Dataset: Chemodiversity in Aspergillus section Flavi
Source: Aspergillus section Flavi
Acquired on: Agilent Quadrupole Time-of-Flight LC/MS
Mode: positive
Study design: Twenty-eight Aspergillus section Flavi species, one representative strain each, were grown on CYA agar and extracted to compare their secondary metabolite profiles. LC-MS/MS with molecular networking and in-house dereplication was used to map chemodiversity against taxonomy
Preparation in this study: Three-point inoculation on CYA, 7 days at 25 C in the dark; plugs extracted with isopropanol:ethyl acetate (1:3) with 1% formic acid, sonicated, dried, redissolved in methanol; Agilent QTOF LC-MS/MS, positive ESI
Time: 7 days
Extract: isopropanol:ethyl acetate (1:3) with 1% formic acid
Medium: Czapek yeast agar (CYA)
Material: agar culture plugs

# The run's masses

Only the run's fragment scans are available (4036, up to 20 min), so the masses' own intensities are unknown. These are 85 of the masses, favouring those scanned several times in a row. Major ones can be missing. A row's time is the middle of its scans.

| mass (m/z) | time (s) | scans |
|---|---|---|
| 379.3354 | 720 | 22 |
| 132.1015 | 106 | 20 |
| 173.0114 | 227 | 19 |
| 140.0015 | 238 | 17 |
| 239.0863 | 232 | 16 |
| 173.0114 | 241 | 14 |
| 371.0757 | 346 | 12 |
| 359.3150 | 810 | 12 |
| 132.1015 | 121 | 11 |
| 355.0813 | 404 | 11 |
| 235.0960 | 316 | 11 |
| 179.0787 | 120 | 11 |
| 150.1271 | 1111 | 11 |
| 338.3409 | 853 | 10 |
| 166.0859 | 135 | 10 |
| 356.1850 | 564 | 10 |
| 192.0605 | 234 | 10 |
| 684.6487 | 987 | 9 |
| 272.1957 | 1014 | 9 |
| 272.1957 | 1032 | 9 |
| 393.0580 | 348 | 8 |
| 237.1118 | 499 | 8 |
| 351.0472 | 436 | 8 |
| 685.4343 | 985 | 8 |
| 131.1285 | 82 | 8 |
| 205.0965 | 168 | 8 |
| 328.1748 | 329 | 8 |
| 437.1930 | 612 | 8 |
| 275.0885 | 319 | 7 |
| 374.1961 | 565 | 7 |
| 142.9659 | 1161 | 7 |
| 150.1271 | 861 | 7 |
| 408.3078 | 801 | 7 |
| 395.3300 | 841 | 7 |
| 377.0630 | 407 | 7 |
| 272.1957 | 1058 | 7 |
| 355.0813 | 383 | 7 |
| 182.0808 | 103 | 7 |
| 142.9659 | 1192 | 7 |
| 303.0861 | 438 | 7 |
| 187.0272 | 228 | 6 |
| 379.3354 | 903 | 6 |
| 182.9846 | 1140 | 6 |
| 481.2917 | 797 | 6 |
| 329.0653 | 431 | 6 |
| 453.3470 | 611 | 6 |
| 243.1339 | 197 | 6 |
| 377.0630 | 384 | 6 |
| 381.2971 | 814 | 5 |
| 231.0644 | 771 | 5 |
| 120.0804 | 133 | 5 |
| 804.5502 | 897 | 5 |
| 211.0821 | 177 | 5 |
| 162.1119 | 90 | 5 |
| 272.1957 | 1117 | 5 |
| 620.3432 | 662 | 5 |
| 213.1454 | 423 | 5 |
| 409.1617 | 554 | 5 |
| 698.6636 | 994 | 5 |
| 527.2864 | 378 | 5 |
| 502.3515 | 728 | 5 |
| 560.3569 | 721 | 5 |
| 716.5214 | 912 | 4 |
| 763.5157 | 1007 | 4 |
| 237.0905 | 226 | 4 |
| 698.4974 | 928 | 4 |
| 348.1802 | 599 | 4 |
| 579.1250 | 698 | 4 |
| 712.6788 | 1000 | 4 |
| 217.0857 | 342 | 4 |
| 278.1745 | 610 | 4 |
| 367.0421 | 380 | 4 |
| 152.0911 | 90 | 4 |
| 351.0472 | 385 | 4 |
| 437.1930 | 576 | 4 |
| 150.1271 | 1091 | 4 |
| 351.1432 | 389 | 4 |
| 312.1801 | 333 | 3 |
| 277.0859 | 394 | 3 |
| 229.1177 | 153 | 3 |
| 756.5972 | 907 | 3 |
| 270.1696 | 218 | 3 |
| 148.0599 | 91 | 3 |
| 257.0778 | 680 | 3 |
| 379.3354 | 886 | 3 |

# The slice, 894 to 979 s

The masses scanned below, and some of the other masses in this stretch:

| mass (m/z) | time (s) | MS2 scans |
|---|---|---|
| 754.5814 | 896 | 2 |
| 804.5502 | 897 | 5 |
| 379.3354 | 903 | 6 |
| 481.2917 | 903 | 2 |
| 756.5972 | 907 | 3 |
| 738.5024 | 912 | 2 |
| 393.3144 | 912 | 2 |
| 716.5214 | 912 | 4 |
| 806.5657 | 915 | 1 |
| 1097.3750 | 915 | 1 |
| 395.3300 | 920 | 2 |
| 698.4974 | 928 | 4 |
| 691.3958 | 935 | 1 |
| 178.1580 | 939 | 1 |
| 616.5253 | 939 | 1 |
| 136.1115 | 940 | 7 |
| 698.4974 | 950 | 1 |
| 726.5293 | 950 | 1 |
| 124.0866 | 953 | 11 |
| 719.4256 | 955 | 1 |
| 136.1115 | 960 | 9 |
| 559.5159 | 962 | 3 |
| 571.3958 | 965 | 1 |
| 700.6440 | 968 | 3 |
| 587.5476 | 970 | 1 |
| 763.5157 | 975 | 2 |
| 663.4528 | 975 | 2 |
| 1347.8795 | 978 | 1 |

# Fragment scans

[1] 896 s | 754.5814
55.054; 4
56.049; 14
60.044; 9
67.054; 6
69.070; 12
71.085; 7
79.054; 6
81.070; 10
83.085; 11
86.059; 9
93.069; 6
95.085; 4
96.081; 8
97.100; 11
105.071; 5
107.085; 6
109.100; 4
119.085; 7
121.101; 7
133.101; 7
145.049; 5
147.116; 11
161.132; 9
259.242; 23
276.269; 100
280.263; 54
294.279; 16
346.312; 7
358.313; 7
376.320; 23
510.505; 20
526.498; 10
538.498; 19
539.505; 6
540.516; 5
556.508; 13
Likely formula C43H79NO9 ([M+H]+, ion C43H80NO9+).
Annotated peaks: m/z 556.508 C37H66NO2+; m/z 540.516 C37H66NO+; m/z 526.498 C36H64NO+; m/z 510.505 C36H64N+; m/z 376.320 C24H42NO2+; m/z 294.279 C19H36NO+; m/z 280.263 C18H34NO+; m/z 276.269 C19H34N+; m/z 259.242 C19H31+; m/z 161.132 C12H17+; m/z 147.116 C11H15+; m/z 145.049 C6H9O4+; m/z 133.101 C10H13+; m/z 121.101 C9H13+; m/z 119.085 C9H11+; m/z 107.085 C8H11+; m/z 105.071 C8H9+; m/z 97.100 C7H13+; m/z 96.081 C6H10N+; m/z 95.085 C7H11+; m/z 93.069 C7H9+; m/z 83.085 C6H11+; m/z 81.070 C6H9+; m/z 79.054 C6H7+; m/z 71.085 C5H11+; m/z 69.070 C5H9+; m/z 67.054 C5H7+; m/z 60.044 C2H6NO+; m/z 56.049 C3H6N+; m/z 55.054 C4H7+

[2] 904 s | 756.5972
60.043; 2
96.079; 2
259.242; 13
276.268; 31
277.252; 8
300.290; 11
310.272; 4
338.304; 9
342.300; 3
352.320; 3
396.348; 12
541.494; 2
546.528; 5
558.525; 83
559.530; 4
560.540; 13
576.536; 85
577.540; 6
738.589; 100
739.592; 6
Likely formula C43H81NO9 ([M+H]+, ion C43H82NO9+).
Annotated peaks: m/z 738.589 C43H80NO8+; m/z 576.536 C37H70NO3+; m/z 560.540 C37H70NO2+; m/z 558.525 C37H68NO2+; m/z 396.348 C24H46NO3+; m/z 338.304 C21H40NO2+; m/z 300.290 C18H38NO2+; m/z 277.252 C19H33O+; m/z 276.268 C19H34N+; m/z 259.242 C19H31+

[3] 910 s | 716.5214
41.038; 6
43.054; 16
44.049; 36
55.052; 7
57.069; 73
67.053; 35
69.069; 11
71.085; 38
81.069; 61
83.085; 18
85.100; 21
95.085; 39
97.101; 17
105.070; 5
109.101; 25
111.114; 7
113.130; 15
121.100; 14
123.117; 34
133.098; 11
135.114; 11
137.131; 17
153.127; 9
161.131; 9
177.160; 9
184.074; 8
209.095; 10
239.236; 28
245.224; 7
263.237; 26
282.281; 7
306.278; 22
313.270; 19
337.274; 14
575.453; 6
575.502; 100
Ion formula C39H75NO8P+; adduct and structure open. Class: Glycerophospholipids.
Annotated peaks: m/z 575.502 C37H67O4+; m/z 337.274 C21H37O3+; m/z 306.278 C20H36NO+; m/z 263.237 C18H31O+; m/z 239.236 C16H31O+; m/z 209.095 C8H18O4P+; m/z 153.127 C10H17O+; m/z 123.117 C9H15+; m/z 109.101 C8H13+; m/z 105.070 C8H9+; m/z 97.101 C7H13+; m/z 95.085 C7H11+; m/z 85.100 C6H13+; m/z 83.085 C6H11+; m/z 81.069 C6H9+; m/z 71.085 C5H11+; m/z 57.069 C4H9+; m/z 44.049 C2H6N+; m/z 43.054 C3H7+; m/z 41.038 C3H5+

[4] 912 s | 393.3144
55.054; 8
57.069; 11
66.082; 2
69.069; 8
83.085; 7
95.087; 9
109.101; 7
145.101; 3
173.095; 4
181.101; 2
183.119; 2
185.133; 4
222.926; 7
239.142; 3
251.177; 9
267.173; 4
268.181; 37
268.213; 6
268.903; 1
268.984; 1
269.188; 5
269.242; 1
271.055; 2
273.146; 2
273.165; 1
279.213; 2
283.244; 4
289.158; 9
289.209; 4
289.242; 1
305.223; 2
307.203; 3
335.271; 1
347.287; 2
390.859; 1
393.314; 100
Ion formula probably C28H41O+.
Chance of each structure for C28H44O3 [M+H-2H2O]+: 3beta,5alpha-dihydroxyergosta-7,22-dien-6-one, CC(C)C(C)C=CC(C)C1CCC2C3=CC(=O)C4(O)CC(O)CCC4(C)C3CCC21C (15%); not listed (85%)
Annotated peaks: m/z 393.314 precursor; m/z 268.181 C19H24O+•; m/z 267.173 C19H23O+; m/z 239.142 C17H19O+; m/z 181.101 C14H13+; m/z 173.095 C12H13O+; m/z 145.101 C11H13+; m/z 109.101 C8H13+; m/z 83.085 C6H11+; m/z 57.069 C4H9+; m/z 55.054 C4H7+

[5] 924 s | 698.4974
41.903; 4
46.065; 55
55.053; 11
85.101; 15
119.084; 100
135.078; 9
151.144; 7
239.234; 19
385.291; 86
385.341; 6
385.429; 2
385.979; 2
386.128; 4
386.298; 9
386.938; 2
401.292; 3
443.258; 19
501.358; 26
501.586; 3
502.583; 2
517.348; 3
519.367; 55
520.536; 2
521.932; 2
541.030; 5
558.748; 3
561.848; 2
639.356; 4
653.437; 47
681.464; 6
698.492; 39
By mass alone: 85.101 C6H13+, 46.065 C2H8N+. No formula scored well. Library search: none.

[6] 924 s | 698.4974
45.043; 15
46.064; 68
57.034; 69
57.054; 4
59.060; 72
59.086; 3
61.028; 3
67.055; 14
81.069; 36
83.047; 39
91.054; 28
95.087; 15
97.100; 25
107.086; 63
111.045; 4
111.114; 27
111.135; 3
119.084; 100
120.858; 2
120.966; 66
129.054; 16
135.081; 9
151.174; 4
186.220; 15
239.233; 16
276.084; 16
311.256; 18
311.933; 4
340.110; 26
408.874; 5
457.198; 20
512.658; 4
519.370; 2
By mass alone: 135.081 C9H11O+, 97.100 C7H13+, 91.054 C7H7+, 81.069 C6H9+, 59.060 C2H7N2+, 57.034 C3H5O+, 46.064 C2H8N+. Commonly read as 91.054 (benzyl or tropylium), though other structures fit. No formula scored well. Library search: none.

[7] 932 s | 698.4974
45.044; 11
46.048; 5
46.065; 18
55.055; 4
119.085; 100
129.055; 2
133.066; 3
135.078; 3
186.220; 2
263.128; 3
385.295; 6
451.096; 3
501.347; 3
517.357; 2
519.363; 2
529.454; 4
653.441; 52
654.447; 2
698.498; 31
Precursor loses C2H7N to 653.441. By mass alone: 119.085 C9H11+, 46.065 C2H8N+. No formula scored well. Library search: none.

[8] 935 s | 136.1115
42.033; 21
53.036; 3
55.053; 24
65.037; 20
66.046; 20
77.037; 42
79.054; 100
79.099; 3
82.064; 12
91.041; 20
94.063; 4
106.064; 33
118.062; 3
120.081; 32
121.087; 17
Ion formula C9H14N+; adduct and structure open. This scan alone may not settle the call.
Annotated peaks: m/z 120.081 C8H10N+; m/z 106.064 C7H8N+; m/z 82.064 C5H8N+; m/z 79.054 C6H7+

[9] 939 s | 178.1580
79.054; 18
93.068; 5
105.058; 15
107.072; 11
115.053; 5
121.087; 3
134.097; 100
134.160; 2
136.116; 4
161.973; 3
Likely formula C12H19N ([M+H]+, ion C12H20N+).
Annotated peaks: m/z 134.097 C9H12N+; m/z 79.054 C6H7+

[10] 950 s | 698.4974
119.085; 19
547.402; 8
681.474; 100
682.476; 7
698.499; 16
Ion formula probably C42H68NO7+.
Chance of each structure for C42H64O7 [M+NH4]+: CCCCCCCCCCCCCCCCCC(=O)OCC(O)C1OC(c2ccc(C)c(C)c2)OC2COC(c3ccc(C)c(C)c3)OC21 (14%); not listed (86%)
Annotated peaks: m/z 698.499 precursor; m/z 681.474 C42H65O7+; m/z 119.085 C9H11+

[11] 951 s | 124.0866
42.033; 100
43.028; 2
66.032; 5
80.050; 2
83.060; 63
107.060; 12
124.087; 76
Ion formula C6H10N3+; adduct and structure open. This scan alone may not settle the call.

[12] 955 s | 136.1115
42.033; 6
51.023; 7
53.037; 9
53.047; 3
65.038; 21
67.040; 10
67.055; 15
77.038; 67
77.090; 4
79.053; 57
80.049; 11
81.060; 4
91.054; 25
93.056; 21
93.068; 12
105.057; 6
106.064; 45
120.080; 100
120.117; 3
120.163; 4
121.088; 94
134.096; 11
Ion formula C9H14N+; adduct and structure open. This scan alone may not settle the call.
Annotated peaks: m/z 121.088 C8H11N+•; m/z 120.080 C8H10N+; m/z 93.056 C6H7N+•; m/z 91.054 C7H7+; m/z 80.049 C5H6N+; m/z 77.038 C6H5+; m/z 67.055 C5H7+; m/z 65.038 C5H5+; m/z 51.023 C4H3+

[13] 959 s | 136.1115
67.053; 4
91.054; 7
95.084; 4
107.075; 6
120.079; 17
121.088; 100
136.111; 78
Ion formula C9H14N+; adduct and structure open. This scan alone may not settle the call.
Annotated peaks: m/z 136.111 precursor; m/z 121.088 C8H11N+•; m/z 91.054 C7H7+

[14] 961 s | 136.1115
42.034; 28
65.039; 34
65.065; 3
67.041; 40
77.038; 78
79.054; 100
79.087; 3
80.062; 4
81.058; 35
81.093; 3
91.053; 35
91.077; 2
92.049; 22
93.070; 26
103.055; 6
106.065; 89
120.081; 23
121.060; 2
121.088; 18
Ion formula C9H14N+; adduct and structure open. This scan alone may not settle the call.
Annotated peaks: m/z 121.088 C8H11N+•; m/z 120.081 C8H10N+; m/z 106.065 C7H8N+; m/z 93.070 C7H9+; m/z 92.049 C6H6N+; m/z 79.054 C6H7+; m/z 77.038 C6H5+; m/z 65.039 C5H5+; m/z 42.034 C2H4N+

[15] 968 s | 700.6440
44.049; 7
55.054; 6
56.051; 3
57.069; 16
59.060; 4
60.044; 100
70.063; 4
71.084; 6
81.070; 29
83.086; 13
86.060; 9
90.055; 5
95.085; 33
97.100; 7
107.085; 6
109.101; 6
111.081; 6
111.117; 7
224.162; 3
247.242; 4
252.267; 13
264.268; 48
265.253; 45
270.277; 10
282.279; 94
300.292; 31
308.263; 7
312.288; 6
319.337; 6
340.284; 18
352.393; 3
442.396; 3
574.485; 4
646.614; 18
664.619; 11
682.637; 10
Ion formula C42H86NO6+; adduct and structure open. Class: Sphingolipids.
Annotated peaks: m/z 682.637 C42H84NO5+; m/z 646.614 C42H80NO3+; m/z 340.284 C20H38NO3+; m/z 312.288 C19H38NO2+; m/z 282.279 C18H36NO+; m/z 265.253 C18H33O+; m/z 264.268 C18H34N+; m/z 252.267 C17H34N+; m/z 247.242 C18H31+; m/z 111.117 C8H15+; m/z 111.081 C7H11O+; m/z 109.101 C8H13+; m/z 107.085 C8H11+; m/z 95.085 C7H11+; m/z 90.055 C3H8NO2+; m/z 86.060 C4H8NO+; m/z 83.086 C6H11+; m/z 81.070 C6H9+; m/z 60.044 C2H6NO+; m/z 57.069 C4H9+; m/z 55.054 C4H7+; m/z 44.049 C2H6N+

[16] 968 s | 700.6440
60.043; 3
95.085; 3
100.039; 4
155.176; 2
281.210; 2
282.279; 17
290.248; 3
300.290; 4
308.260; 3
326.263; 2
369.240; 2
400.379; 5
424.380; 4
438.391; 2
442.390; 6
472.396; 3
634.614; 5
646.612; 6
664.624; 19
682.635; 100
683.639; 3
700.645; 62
A weak lead: Cer 42:0;O5, C42H85NO6, [M+H]+.
Annotated peaks: m/z 700.645 precursor; m/z 682.635 C42H84NO5+; m/z 664.624 C42H82NO4+; m/z 646.612 C42H80NO3+; m/z 634.614 C41H80NO3+; m/z 442.390 C26H52NO4+; m/z 400.379 C24H50NO3+; m/z 282.279 C18H36NO+

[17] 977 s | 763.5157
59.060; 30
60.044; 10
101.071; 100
By mass alone: 101.071 C4H9N2O+, 60.044 C2H6NO+, 59.060 C2H7N2+. No formula scored well. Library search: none.

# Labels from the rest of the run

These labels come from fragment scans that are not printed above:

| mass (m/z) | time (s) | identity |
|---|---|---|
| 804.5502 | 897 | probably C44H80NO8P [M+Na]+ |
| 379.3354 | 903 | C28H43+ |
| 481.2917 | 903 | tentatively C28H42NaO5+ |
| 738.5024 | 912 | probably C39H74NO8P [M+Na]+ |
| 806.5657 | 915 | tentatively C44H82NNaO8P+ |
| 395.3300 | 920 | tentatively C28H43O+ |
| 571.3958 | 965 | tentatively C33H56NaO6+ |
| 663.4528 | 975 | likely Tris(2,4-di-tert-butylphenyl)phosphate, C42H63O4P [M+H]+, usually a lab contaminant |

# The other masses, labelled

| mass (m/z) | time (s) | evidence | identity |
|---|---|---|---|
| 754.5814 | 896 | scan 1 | probably C43H79NO9 [M+H]+ |
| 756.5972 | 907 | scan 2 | probably C43H81NO9 [M+H]+ |
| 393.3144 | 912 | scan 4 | tentatively C28H41O+ |
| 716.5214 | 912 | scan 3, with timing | probably [M+H]+ of the molecule that gives 738.5024 (C39H74NO8P) |
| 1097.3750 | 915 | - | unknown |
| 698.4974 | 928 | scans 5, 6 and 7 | unknown |
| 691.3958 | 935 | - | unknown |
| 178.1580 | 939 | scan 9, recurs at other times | probably C12H19N [M+H]+ (perhaps background, or a peak's tail) |
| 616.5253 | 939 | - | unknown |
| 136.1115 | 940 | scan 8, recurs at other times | probably C9H14N+ (perhaps background, or a peak's tail) |
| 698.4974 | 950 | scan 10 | tentatively C42H68NO7+ |
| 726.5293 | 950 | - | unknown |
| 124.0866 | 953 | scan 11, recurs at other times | probably C6H10N3+ (perhaps background, or a peak's tail) |
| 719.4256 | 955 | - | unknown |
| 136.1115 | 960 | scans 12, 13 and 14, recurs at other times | probably C9H14N+ (perhaps background, or a peak's tail) |
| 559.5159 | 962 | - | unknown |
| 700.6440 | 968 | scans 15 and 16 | tentatively Cer 42:0;O5, C42H85NO6 [M+H]+ |
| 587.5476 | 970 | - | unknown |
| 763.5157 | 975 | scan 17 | unknown |
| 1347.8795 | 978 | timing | probably [2M+Na]+ of the molecule that gives 663.4528 (likely Tris(2,4-di-tert-butylphenyl)phosphate), usually a lab contaminant |

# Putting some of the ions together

- At 912 s, 2 masses probably come from one molecule, C39H74NO8P: 738.5024 [M+Na]+ and 716.5214 [M+H]+.
- At 975 s, 2 masses probably come from one molecule, likely Tris(2,4-di-tert-butylphenyl)phosphate (C42H63O4P), usually a lab contaminant: 663.4528 [M+H]+ and 1347.8795 [2M+Na]+.